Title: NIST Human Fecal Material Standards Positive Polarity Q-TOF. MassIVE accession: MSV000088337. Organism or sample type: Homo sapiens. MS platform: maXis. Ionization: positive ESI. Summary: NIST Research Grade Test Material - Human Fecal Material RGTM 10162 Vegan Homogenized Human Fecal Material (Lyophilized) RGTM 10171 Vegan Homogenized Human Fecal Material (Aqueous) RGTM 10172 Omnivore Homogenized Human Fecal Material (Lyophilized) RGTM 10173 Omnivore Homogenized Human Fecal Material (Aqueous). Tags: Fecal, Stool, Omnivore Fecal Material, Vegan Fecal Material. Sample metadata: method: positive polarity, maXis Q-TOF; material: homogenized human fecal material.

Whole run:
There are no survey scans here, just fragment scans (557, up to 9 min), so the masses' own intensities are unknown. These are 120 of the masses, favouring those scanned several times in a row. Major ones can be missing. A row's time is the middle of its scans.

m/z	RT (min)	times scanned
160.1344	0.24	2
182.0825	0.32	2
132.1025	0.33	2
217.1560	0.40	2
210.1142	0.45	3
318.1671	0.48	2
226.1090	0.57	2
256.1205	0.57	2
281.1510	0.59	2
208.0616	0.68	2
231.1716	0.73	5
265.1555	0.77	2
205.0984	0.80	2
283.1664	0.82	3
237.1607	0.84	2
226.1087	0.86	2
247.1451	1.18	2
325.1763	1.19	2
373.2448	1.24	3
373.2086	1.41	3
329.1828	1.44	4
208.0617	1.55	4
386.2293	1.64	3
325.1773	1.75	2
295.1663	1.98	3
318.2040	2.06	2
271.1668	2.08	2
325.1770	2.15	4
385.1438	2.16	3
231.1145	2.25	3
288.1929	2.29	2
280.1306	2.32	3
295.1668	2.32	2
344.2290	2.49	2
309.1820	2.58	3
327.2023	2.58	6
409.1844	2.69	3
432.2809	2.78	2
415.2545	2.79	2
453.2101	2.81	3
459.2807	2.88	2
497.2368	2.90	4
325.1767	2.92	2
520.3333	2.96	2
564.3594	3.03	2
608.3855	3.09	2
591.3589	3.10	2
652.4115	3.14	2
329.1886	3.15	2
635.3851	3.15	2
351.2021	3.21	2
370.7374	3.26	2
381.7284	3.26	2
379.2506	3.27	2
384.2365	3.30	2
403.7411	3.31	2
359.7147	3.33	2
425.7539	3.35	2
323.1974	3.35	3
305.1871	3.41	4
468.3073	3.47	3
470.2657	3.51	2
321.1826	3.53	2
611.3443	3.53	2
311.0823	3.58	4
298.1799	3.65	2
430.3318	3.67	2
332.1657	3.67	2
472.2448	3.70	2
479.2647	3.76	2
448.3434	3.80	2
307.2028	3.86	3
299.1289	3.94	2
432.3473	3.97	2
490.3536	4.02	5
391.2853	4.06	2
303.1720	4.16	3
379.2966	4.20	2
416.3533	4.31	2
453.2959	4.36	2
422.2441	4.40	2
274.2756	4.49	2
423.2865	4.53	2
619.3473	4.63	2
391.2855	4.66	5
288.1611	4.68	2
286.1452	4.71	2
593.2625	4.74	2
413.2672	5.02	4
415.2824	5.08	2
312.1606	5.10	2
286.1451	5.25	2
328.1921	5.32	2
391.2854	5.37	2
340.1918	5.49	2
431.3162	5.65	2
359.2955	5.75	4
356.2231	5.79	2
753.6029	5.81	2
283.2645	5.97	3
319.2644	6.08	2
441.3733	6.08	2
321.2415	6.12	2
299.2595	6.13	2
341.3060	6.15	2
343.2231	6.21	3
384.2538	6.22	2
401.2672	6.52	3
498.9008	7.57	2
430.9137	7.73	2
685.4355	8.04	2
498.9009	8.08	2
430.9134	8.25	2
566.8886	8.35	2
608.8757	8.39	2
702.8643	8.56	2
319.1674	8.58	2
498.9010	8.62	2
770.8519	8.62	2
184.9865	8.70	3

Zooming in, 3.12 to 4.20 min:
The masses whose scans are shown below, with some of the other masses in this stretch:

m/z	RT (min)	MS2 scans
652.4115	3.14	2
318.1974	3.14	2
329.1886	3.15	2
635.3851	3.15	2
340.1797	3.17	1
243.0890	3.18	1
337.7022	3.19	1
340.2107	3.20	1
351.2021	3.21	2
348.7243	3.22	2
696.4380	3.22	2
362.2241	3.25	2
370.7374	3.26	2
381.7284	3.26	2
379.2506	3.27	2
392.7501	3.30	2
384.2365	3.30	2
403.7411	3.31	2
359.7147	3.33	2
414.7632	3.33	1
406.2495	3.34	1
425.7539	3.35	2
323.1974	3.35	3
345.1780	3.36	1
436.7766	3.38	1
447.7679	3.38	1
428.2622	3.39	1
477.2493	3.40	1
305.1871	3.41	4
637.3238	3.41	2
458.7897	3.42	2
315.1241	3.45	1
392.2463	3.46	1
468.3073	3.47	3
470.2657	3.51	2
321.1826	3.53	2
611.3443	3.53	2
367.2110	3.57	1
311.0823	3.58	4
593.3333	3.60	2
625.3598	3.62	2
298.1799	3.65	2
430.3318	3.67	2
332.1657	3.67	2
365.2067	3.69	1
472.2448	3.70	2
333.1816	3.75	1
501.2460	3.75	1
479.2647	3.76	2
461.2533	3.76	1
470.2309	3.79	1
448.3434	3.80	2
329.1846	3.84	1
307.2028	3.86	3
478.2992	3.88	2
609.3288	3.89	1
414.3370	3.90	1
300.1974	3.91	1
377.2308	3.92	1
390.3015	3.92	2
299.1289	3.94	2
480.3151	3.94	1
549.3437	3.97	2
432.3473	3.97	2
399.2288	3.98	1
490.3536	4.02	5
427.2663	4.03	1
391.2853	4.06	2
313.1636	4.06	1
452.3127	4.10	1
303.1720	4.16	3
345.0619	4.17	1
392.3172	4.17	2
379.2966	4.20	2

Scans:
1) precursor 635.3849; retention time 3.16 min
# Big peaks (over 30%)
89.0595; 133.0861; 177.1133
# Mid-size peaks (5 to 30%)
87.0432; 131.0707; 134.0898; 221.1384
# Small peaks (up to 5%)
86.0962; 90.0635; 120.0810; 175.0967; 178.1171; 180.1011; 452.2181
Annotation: Likely HO-PEG14-OH, OCCOCCOCCOCCOCCOCCOCCOCCOCCOCCOCCOCCOCCOCCO (C28H58O15, [M+H]+).
Peak formulas, by exact mass:
  m/z 87.0432 C4H7O2+
  m/z 89.0595 C4H9O2+
  m/z 131.0707 C6H11O3+
  m/z 133.0861 C6H13O3+
  m/z 175.0967 C8H15O4+
  m/z 177.1133 C8H17O4+
  m/z 221.1384 C10H21O5+
Chance of each structure for C28H58O15 [M+H]+:
  HO-PEG14-OH, OCCOCCOCCOCCOCCOCCOCCOCCOCCOCCOCCOCCOCCOCCO: 0.80
  not listed: 0.20

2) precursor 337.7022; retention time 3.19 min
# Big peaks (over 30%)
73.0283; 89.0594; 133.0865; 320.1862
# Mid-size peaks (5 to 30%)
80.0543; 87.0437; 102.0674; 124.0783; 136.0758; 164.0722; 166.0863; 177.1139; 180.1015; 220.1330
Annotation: By mass alone: 89.0594 C4H9O2+, 87.0437 C4H7O2+, 73.0283 C3H5O2+.

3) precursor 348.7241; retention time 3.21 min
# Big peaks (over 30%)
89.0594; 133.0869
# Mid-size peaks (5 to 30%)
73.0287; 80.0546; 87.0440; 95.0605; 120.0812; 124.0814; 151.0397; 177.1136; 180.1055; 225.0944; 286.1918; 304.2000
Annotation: By mass alone: 89.0594 C4H9O2+, 87.0440 C4H7O2+, 73.0287 C3H5O2+.

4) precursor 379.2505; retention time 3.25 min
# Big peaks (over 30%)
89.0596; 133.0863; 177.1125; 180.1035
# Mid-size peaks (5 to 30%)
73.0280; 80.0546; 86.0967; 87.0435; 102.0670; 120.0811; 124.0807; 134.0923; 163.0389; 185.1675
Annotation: By mass alone: 89.0596 C4H9O2+, 87.0435 C4H7O2+, 86.0967 C5H12N+, 73.0280 C3H5O2+.

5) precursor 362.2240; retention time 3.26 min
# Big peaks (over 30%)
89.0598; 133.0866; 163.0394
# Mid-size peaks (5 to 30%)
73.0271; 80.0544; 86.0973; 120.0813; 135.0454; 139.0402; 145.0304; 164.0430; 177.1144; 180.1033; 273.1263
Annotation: By mass alone: 89.0598 C4H9O2+, 86.0973 C5H12N+, 73.0271 C3H5O2+.

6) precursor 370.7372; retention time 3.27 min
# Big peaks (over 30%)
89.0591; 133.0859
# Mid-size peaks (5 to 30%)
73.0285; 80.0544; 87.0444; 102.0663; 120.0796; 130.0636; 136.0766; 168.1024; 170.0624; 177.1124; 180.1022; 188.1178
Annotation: By mass alone: 89.0591 C4H9O2+, 87.0444 C4H7O2+, 73.0285 C3H5O2+.

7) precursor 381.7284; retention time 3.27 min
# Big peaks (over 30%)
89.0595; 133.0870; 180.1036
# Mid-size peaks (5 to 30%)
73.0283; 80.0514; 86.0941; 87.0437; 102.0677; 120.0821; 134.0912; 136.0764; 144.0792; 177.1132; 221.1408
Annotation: By mass alone: 89.0595 C4H9O2+, 87.0437 C4H7O2+, 80.0514 C5H6N+, 73.0283 C3H5O2+.

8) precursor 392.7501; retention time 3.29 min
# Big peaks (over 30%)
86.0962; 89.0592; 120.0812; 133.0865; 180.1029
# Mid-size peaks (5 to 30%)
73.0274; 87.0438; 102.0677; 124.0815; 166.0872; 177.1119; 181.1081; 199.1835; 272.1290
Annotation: By mass alone: 89.0592 C4H9O2+, 87.0438 C4H7O2+, 86.0962 C5H12N+, 73.0274 C3H5O2+.

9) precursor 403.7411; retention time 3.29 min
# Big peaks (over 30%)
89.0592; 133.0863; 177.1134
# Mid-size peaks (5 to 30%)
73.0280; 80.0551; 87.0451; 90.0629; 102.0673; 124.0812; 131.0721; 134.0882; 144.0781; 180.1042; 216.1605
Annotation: By mass alone: 89.0592 C4H9O2+, 87.0451 C4H7O2+, 73.0280 C3H5O2+.

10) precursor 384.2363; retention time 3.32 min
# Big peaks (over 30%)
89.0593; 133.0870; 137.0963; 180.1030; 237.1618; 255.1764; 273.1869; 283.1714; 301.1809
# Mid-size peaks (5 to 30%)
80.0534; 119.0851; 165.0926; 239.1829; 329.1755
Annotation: By mass alone: 89.0593 C4H9O2+.

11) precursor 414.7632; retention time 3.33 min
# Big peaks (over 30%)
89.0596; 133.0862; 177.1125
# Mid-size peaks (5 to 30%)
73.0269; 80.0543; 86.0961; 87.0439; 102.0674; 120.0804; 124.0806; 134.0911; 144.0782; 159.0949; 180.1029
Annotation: By mass alone: 89.0596 C4H9O2+, 87.0439 C4H7O2+, 86.0961 C5H12N+.

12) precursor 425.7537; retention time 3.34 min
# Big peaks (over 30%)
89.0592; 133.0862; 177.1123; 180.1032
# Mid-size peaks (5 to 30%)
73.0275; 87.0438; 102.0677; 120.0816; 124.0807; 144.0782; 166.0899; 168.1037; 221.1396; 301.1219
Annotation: By mass alone: 120.0816 C8H10N+, 89.0592 C4H9O2+, 87.0438 C4H7O2+, 73.0275 C3H5O2+.

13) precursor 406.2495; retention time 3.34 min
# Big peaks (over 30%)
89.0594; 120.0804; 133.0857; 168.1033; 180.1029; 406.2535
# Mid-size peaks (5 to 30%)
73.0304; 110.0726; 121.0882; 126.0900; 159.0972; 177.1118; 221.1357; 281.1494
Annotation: By mass alone: 89.0594 C4H9O2+.

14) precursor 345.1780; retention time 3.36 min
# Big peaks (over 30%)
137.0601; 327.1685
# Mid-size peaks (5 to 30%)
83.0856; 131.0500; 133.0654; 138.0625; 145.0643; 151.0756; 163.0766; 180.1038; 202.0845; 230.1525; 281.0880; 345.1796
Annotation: Candidate ion formulas, none certain: C14H25N4O6+, score 0.32. Precursor loses H2O to 327.1685. By mass alone: 83.0856 C6H11+.

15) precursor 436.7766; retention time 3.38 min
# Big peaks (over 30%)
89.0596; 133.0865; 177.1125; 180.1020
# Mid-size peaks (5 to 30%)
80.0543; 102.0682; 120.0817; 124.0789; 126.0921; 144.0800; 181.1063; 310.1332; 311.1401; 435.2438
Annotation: By mass alone: 120.0817 C8H10N+, 89.0596 C4H9O2+.

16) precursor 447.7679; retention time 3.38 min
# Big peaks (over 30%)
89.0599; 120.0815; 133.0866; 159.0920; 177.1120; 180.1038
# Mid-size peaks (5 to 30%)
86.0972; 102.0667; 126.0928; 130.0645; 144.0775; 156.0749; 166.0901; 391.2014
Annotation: By mass alone: 120.0815 C8H10N+, 89.0599 C4H9O2+, 86.0972 C5H12N+.

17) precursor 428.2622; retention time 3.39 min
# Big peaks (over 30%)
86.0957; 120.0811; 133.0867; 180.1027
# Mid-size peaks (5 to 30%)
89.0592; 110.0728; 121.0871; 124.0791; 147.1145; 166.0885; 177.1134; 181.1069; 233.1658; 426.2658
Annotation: By mass alone: 89.0592 C4H9O2+, 86.0957 C5H12N+.

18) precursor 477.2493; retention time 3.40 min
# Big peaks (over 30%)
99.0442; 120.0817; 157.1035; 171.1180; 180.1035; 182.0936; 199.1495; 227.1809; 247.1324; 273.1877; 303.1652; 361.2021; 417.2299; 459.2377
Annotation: Candidate ion formulas, none certain: C25H38N2O5P+, score 0.11. Precursor loses H2O to 459.2377, C2H4O2 to 417.2299. By mass alone: 171.1180 C13H15+, 120.0817 C8H10N+.

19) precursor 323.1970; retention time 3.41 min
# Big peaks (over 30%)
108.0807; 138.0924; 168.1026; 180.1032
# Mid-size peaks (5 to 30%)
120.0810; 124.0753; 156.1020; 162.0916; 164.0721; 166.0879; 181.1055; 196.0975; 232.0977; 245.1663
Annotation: Tentative composition C17H27N2O4+.
Peak formulas, by exact mass:
  m/z 108.0807 C7H10N+
  m/z 120.0810 C8H10N+
  m/z 124.0753 C7H10NO+ loss of C10H17NO3
  m/z 138.0924 C8H12NO+ loss of C9H15NO3
  m/z 156.1020 C8H14NO2+ loss of C9H13NO2
  m/z 162.0916 C10H12NO+ loss of C7H15NO3
  m/z 164.0721 C9H10NO2+ loss of C8H17NO2
  m/z 166.0879 C9H12NO2+ loss of C8H15NO2
  m/z 168.1026 C9H14NO2+ loss of C8H13NO2
  m/z 180.1032 C10H14NO2+ loss of C7H13NO2
  m/z 196.0975 C10H14NO3+ loss of C7H13NO
  m/z 245.1663 C15H21N2O+ loss of C2H6O3

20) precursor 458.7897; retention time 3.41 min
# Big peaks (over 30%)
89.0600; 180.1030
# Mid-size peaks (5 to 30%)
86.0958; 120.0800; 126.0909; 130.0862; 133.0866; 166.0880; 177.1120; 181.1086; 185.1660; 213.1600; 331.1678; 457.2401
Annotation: By mass alone: 89.0600 C4H9O2+, 86.0958 C5H12N+.

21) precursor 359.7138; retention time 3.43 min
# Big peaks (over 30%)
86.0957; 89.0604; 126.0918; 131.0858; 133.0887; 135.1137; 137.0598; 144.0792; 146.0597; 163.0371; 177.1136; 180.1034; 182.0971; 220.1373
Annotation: By mass alone: 89.0604 C4H9O2+, 86.0957 C5H12N+.

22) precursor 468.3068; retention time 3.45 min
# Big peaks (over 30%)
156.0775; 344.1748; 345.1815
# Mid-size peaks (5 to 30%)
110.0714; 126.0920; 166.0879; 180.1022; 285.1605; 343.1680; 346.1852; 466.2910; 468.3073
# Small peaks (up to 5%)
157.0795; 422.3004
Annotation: Tentative composition C24H42N3O6+. This scan alone may not settle the call. Some main peaks are unassigned, so the spectrum may be mixed.

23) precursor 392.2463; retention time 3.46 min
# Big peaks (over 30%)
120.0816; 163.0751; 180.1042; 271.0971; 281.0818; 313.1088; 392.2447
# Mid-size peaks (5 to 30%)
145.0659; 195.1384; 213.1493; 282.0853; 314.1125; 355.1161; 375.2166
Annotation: By mass alone: 120.0816 C8H10N+.

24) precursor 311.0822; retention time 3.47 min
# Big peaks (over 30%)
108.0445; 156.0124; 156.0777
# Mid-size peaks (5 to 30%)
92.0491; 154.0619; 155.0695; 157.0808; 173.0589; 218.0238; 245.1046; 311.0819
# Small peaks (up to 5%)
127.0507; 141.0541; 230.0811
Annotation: Likely Sulfadimethoxine, COc1cc(NS(=O)(=O)c2ccc(N)cc2)nc(OC)n1 (C12H14N4O4S, [M+H]+). Likely class: Benzene and substituted derivatives.
Peak formulas, by exact mass:
  m/z 92.0491 C6H6N+
  m/z 108.0445 C6H6NO+
  m/z 154.0619 C6H8N3O2+ loss of C6H7NO2S
  m/z 156.0124 C6H6NO2S+ loss of C6H9N3O2
  m/z 156.0777 C6H10N3O2+ loss of C6H5NO2S
  m/z 218.0238 C6H8N3O4S+ loss of C6H7N
  m/z 245.1046 C12H13N4O2+ loss of H2O2S
  m/z 311.0819 C12H15N4O4S+ precursor
Chance of each structure for C12H14N4O4S [M+H]+:
  Sulfadimethoxine, COc1cc(NS(=O)(=O)c2ccc(N)cc2)nc(OC)n1: 0.79
  sulphamoprine, COc1cc(OC)nc(NS(=O)(=O)c2ccc(N)cc2)n1: 0.09
  Sulfadoxine, COc1ncnc(NS(=O)(=O)c2ccc(N)cc2)c1OC: 0.05
  not listed: 0.07

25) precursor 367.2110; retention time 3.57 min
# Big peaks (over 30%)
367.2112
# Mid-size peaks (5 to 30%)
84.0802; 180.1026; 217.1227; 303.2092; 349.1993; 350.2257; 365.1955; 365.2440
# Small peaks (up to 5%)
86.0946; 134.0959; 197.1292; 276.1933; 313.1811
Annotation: Precursor loses H2O to 349.1993, 3 H2O to 313.1811. By mass alone: 84.0802 C5H10N+.

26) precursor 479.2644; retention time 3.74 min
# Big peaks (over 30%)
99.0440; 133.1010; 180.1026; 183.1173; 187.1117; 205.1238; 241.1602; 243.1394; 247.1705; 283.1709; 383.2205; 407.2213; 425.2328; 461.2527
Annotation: Likely formula C26H38O8 ([M+H]+, ion C26H39O8+).
Peak formulas, by exact mass:
  m/z 99.0440 C5H7O2+
  m/z 133.1010 C10H13+
  m/z 183.1173 C14H15+
  m/z 187.1117 C13H15O+
  m/z 205.1238 C13H17O2+
  m/z 241.1602 C17H21O+
  m/z 243.1394 C16H19O2+
  m/z 247.1705 C16H23O2+
  m/z 283.1709 C19H23O2+ loss of C7H16O6
  m/z 383.2205 C24H31O4+
  m/z 407.2213 C26H31O4+
  m/z 425.2328 C26H33O5+ loss of 3 H2O
  m/z 461.2527 C26H37O7+ loss of H2O
Chance of each structure for C26H38O8 [M+H]+:
  C=C1CC2C(C)(CCC(=O)O)C(C(C)(C)O)CCC2(C)C2C(=O)OC(C)(C(=O)OC)C(=O)C12C: 0.18
  C=C1CC2C(C)(CCC(=O)O)C(C(C)(C)O)CCC2(C)C2(C(=O)OC)C(=O)C(C)(O)C(=O)C12C: 0.04
  not listed: 0.78

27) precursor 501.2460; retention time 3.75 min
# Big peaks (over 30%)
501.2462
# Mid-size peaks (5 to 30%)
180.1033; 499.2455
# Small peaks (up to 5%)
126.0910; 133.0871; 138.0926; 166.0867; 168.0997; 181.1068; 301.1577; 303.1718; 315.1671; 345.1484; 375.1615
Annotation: Appears at about the same time as scan 26, and together they fit one molecule, C26H38O8, as [M+H]+ there and [M+Na]+ here. That would make the ion C26H38NaO8+.

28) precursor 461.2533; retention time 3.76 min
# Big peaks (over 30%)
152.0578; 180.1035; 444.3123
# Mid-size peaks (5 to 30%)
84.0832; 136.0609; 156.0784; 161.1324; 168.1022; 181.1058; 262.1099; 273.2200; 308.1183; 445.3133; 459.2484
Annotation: Composition C26H37O7+; not identified further. This ion alone may not settle the call. Some main peaks are unassigned, so the spectrum may be mixed.

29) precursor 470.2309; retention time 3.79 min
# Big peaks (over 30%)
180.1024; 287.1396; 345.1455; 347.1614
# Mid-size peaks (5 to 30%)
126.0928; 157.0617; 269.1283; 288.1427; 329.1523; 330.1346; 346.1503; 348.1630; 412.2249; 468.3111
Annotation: Tentative composition C25H32N3O6+.
Peak formulas, by exact mass:
  m/z 126.0928 C7H12NO+
  m/z 157.0617 C6H9N2O3+
  m/z 180.1024 C10H14NO2+
  m/z 269.1283 C16H17N2O2+
  m/z 287.1396 C16H19N2O3+ loss of C9H13NO3
  m/z 330.1346 C18H20NO5+ loss of C7H12N2O
  m/z 345.1455 C18H21N2O5+ loss of C7H11NO
  m/z 347.1614 C18H23N2O5+ loss of C7H9NO
  m/z 412.2249 C23H30N3O4+ loss of C2H2O2

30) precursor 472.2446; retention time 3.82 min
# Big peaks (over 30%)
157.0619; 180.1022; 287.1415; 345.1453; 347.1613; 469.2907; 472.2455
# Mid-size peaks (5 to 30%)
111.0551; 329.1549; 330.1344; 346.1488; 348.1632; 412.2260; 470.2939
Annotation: Precursor loses C2H4O2 to 412.2260.

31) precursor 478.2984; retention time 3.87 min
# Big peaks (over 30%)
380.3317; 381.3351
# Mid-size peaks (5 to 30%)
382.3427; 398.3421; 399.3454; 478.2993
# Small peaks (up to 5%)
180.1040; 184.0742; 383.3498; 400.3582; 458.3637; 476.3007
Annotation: Tentative composition C27H44NO4S+. Likely class: Steroids and steroid derivatives.
Peak formulas, by exact mass:
  m/z 380.3317 C27H42N+ loss of H2O4S
  m/z 398.3421 C27H44NO+ loss of SO3
  m/z 478.2993 C27H44NO4S+ precursor

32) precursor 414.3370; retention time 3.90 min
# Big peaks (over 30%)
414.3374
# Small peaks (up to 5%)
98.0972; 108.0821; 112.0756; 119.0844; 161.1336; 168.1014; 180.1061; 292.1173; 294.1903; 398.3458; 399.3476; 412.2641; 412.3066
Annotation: Tentative composition C27H44NO2+. Likely class: Steroids and steroid derivatives.
Peak formulas, by exact mass:
  m/z 98.0972 C6H12N+
  m/z 108.0821 C7H10N+
  m/z 112.0756 C6H10NO+
  m/z 119.0844 C9H11+
  m/z 161.1336 C12H17+
  m/z 168.1014 C9H14NO2+
  m/z 414.3374 C27H44NO2+ precursor
Chance of each structure for C27H43NO2 [M+H]+:
  Rubijervine, CC1CCC2C(C)C3C(CC4C5CC=C6CC(O)CCC6(C)C5CC(O)C43C)N2C1: 0.32
  Ebeiedinone, CC1CCC2C(C)C3CCC4C(CC5C4CC(=O)C4CC(O)CCC45C)C3CN2C1: 0.04
  not listed: 0.64

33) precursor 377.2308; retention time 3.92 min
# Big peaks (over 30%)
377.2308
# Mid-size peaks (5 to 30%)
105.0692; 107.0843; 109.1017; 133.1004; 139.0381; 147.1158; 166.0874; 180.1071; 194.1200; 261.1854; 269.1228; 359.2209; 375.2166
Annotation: Precursor loses H2O to 359.2209. By mass alone: 109.1017 C8H13+.

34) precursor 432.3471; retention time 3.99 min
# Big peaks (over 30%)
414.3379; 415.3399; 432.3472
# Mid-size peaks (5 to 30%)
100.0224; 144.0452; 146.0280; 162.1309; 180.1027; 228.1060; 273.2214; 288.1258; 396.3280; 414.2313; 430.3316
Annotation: Tentative composition C27H46NO3+.

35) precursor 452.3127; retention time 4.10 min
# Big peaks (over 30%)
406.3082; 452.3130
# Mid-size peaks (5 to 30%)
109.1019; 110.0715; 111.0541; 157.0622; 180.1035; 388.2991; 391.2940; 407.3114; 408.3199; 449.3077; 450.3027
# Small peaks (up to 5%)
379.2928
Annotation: Likely formula C24H41N3O5 ([M+H]+, ion C24H42N3O5+).
Peak formulas, by exact mass:
  m/z 109.1019 C8H13+
  m/z 110.0715 C5H8N3+
  m/z 111.0541 C5H7N2O+
  m/z 157.0622 C6H9N2O3+
  m/z 180.1035 C10H14NO2+
  m/z 388.2991 C23H38N3O2+ loss of CH2O2 + H2O
  m/z 391.2940 C23H39N2O3+ loss of CH3NO2
  m/z 406.3082 C23H40N3O3+ loss of CH2O2
  m/z 408.3199 C23H42N3O3+ loss of CO2
  m/z 452.3130 C24H42N3O5+ precursor
Chance of each structure for C24H41N3O5 [M+H]+:
  O=C(O)CCCCCCCCCCCCCCCCC(=O)NC(Cc1cnc[nH]1)C(=O)O (in silico): 0.17
  not listed: 0.83

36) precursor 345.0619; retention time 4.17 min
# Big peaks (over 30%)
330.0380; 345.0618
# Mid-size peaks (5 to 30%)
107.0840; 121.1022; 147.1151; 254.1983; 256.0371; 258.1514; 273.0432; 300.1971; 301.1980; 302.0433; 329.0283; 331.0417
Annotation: Likely formula C17H12O8 ([M+H]+, ion C17H13O8+). Likely class: Flavonoids. This scan alone may not settle the call.
Peak formulas, by exact mass:
  m/z 329.0283 C16H9O8+ loss of CH4
  m/z 345.0618 C17H13O8+ precursor
Chance of each structure for C17H12O8 [M+H]+:
  5,3',4'-Trihydroxy-3-methoxy-6,7-methylenedioxyflavone, COc1c(-c2ccc(O)c(O)c2)oc2cc3c(c(O)c2c1=O)OCO3: 0.43
  Wharangin, COc1c(-c2ccc(O)c(O)c2)oc2c3c(cc(O)c2c1=O)OCO3: 0.05
  not listed: 0.52

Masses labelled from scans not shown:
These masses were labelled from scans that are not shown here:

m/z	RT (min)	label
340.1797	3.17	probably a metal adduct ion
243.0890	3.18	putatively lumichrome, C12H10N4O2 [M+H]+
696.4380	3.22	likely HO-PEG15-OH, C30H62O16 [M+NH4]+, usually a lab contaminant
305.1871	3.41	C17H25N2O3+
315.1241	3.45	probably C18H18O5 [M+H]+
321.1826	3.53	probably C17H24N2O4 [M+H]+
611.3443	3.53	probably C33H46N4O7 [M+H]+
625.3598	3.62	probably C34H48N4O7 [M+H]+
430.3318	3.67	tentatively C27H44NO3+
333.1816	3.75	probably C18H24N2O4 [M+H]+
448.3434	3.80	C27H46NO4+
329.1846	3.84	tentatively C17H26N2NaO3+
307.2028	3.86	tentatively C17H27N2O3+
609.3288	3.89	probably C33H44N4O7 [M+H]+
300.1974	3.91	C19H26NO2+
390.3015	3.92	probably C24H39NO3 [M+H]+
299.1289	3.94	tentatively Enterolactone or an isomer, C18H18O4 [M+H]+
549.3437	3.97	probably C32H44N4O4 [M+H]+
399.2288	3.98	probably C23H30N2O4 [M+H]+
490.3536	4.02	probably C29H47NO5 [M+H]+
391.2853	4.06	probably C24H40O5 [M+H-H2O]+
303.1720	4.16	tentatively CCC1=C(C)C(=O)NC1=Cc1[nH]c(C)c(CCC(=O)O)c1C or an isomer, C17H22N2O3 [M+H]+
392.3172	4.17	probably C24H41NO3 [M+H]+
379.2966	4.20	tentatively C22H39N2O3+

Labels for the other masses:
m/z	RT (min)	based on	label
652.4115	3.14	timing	probably [M+NH4]+ of the molecule that gives 635.3851 (likely HO-PEG14-OH), usually a lab contaminant
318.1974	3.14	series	likely an ethoxylated polymer, in a series with steps of C2H4O
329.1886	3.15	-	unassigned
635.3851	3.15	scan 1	likely HO-PEG14-OH, C28H58O15 [M+H]+, usually a lab contaminant
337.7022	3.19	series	likely an ethoxylated polymer, in a series with steps of C2H4O
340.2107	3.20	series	likely an ethoxylated polymer, in a series with steps of C2H4O
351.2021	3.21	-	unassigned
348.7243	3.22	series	likely an ethoxylated polymer, in a series with steps of C2H4O
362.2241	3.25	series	likely an ethoxylated polymer, in a series with steps of C2H4O
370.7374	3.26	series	likely an ethoxylated polymer, in a series with steps of C2H4O
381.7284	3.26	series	likely an ethoxylated polymer, in a series with steps of C2H4O
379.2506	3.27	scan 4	unassigned
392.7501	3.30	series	likely an ethoxylated polymer, in a series with steps of C2H4O
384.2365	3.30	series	likely an ethoxylated polymer, in a series with steps of C2H4O
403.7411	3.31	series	likely an ethoxylated polymer, in a series with steps of C2H4O
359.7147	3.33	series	likely an ethoxylated polymer, in a series with steps of C2H4O
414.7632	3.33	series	likely an ethoxylated polymer, in a series with steps of C2H4O
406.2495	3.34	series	likely an ethoxylated polymer, in a series with steps of C2H4O
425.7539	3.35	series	likely an ethoxylated polymer, in a series with steps of C2H4O
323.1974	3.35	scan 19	tentatively C17H27N2O4+
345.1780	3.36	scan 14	unassigned
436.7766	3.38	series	likely an ethoxylated polymer, in a series with steps of C2H4O
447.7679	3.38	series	likely an ethoxylated polymer, in a series with steps of C2H4O
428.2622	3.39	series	likely an ethoxylated polymer, in a series with steps of C2H4O
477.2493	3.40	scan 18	unassigned
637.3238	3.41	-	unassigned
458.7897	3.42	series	likely an ethoxylated polymer, in a series with steps of C2H4O
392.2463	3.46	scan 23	unassigned
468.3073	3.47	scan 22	tentatively C24H42N3O6+ (the spectrum may be mixed)
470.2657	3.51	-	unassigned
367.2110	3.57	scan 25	unassigned
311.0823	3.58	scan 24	likely Sulfadimethoxine, C12H14N4O4S [M+H]+, often an added standard
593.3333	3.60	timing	probably [M+H-H2O]+ of the molecule that gives 611.3443 (C33H46N4O7)
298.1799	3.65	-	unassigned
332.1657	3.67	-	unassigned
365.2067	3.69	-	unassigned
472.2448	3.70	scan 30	unassigned
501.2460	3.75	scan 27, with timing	probably [M+Na]+ of the molecule that gives 479.2647 (C26H38O8)
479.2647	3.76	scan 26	probably C26H38O8 [M+H]+
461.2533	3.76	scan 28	probably C26H37O7+ (the spectrum may be mixed)
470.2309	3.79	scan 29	tentatively C25H32N3O6+
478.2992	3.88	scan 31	tentatively C27H44NO4S+
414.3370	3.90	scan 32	tentatively C27H44NO2+
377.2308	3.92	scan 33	unassigned
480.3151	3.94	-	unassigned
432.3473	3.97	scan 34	tentatively C27H46NO3+
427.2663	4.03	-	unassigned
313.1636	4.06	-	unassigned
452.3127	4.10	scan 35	probably C24H41N3O5 [M+H]+
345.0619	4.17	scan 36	probably C17H12O8 [M+H]+

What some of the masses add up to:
- At 3.15 min, 2 masses probably come from one molecule, likely HO-PEG14-OH (C28H58O15), usually a lab contaminant: 635.3851 [M+H]+ and 652.4115 [M+NH4]+.
- At 3.53 min, 2 masses probably come from one molecule, C33H46N4O7: 611.3443 [M+H]+ and 593.3333 [M+H-H2O]+.
- At 3.76 min, 2 masses probably come from one molecule, C26H38O8: 479.2647 [M+H]+ and 501.2460 [M+Na]+.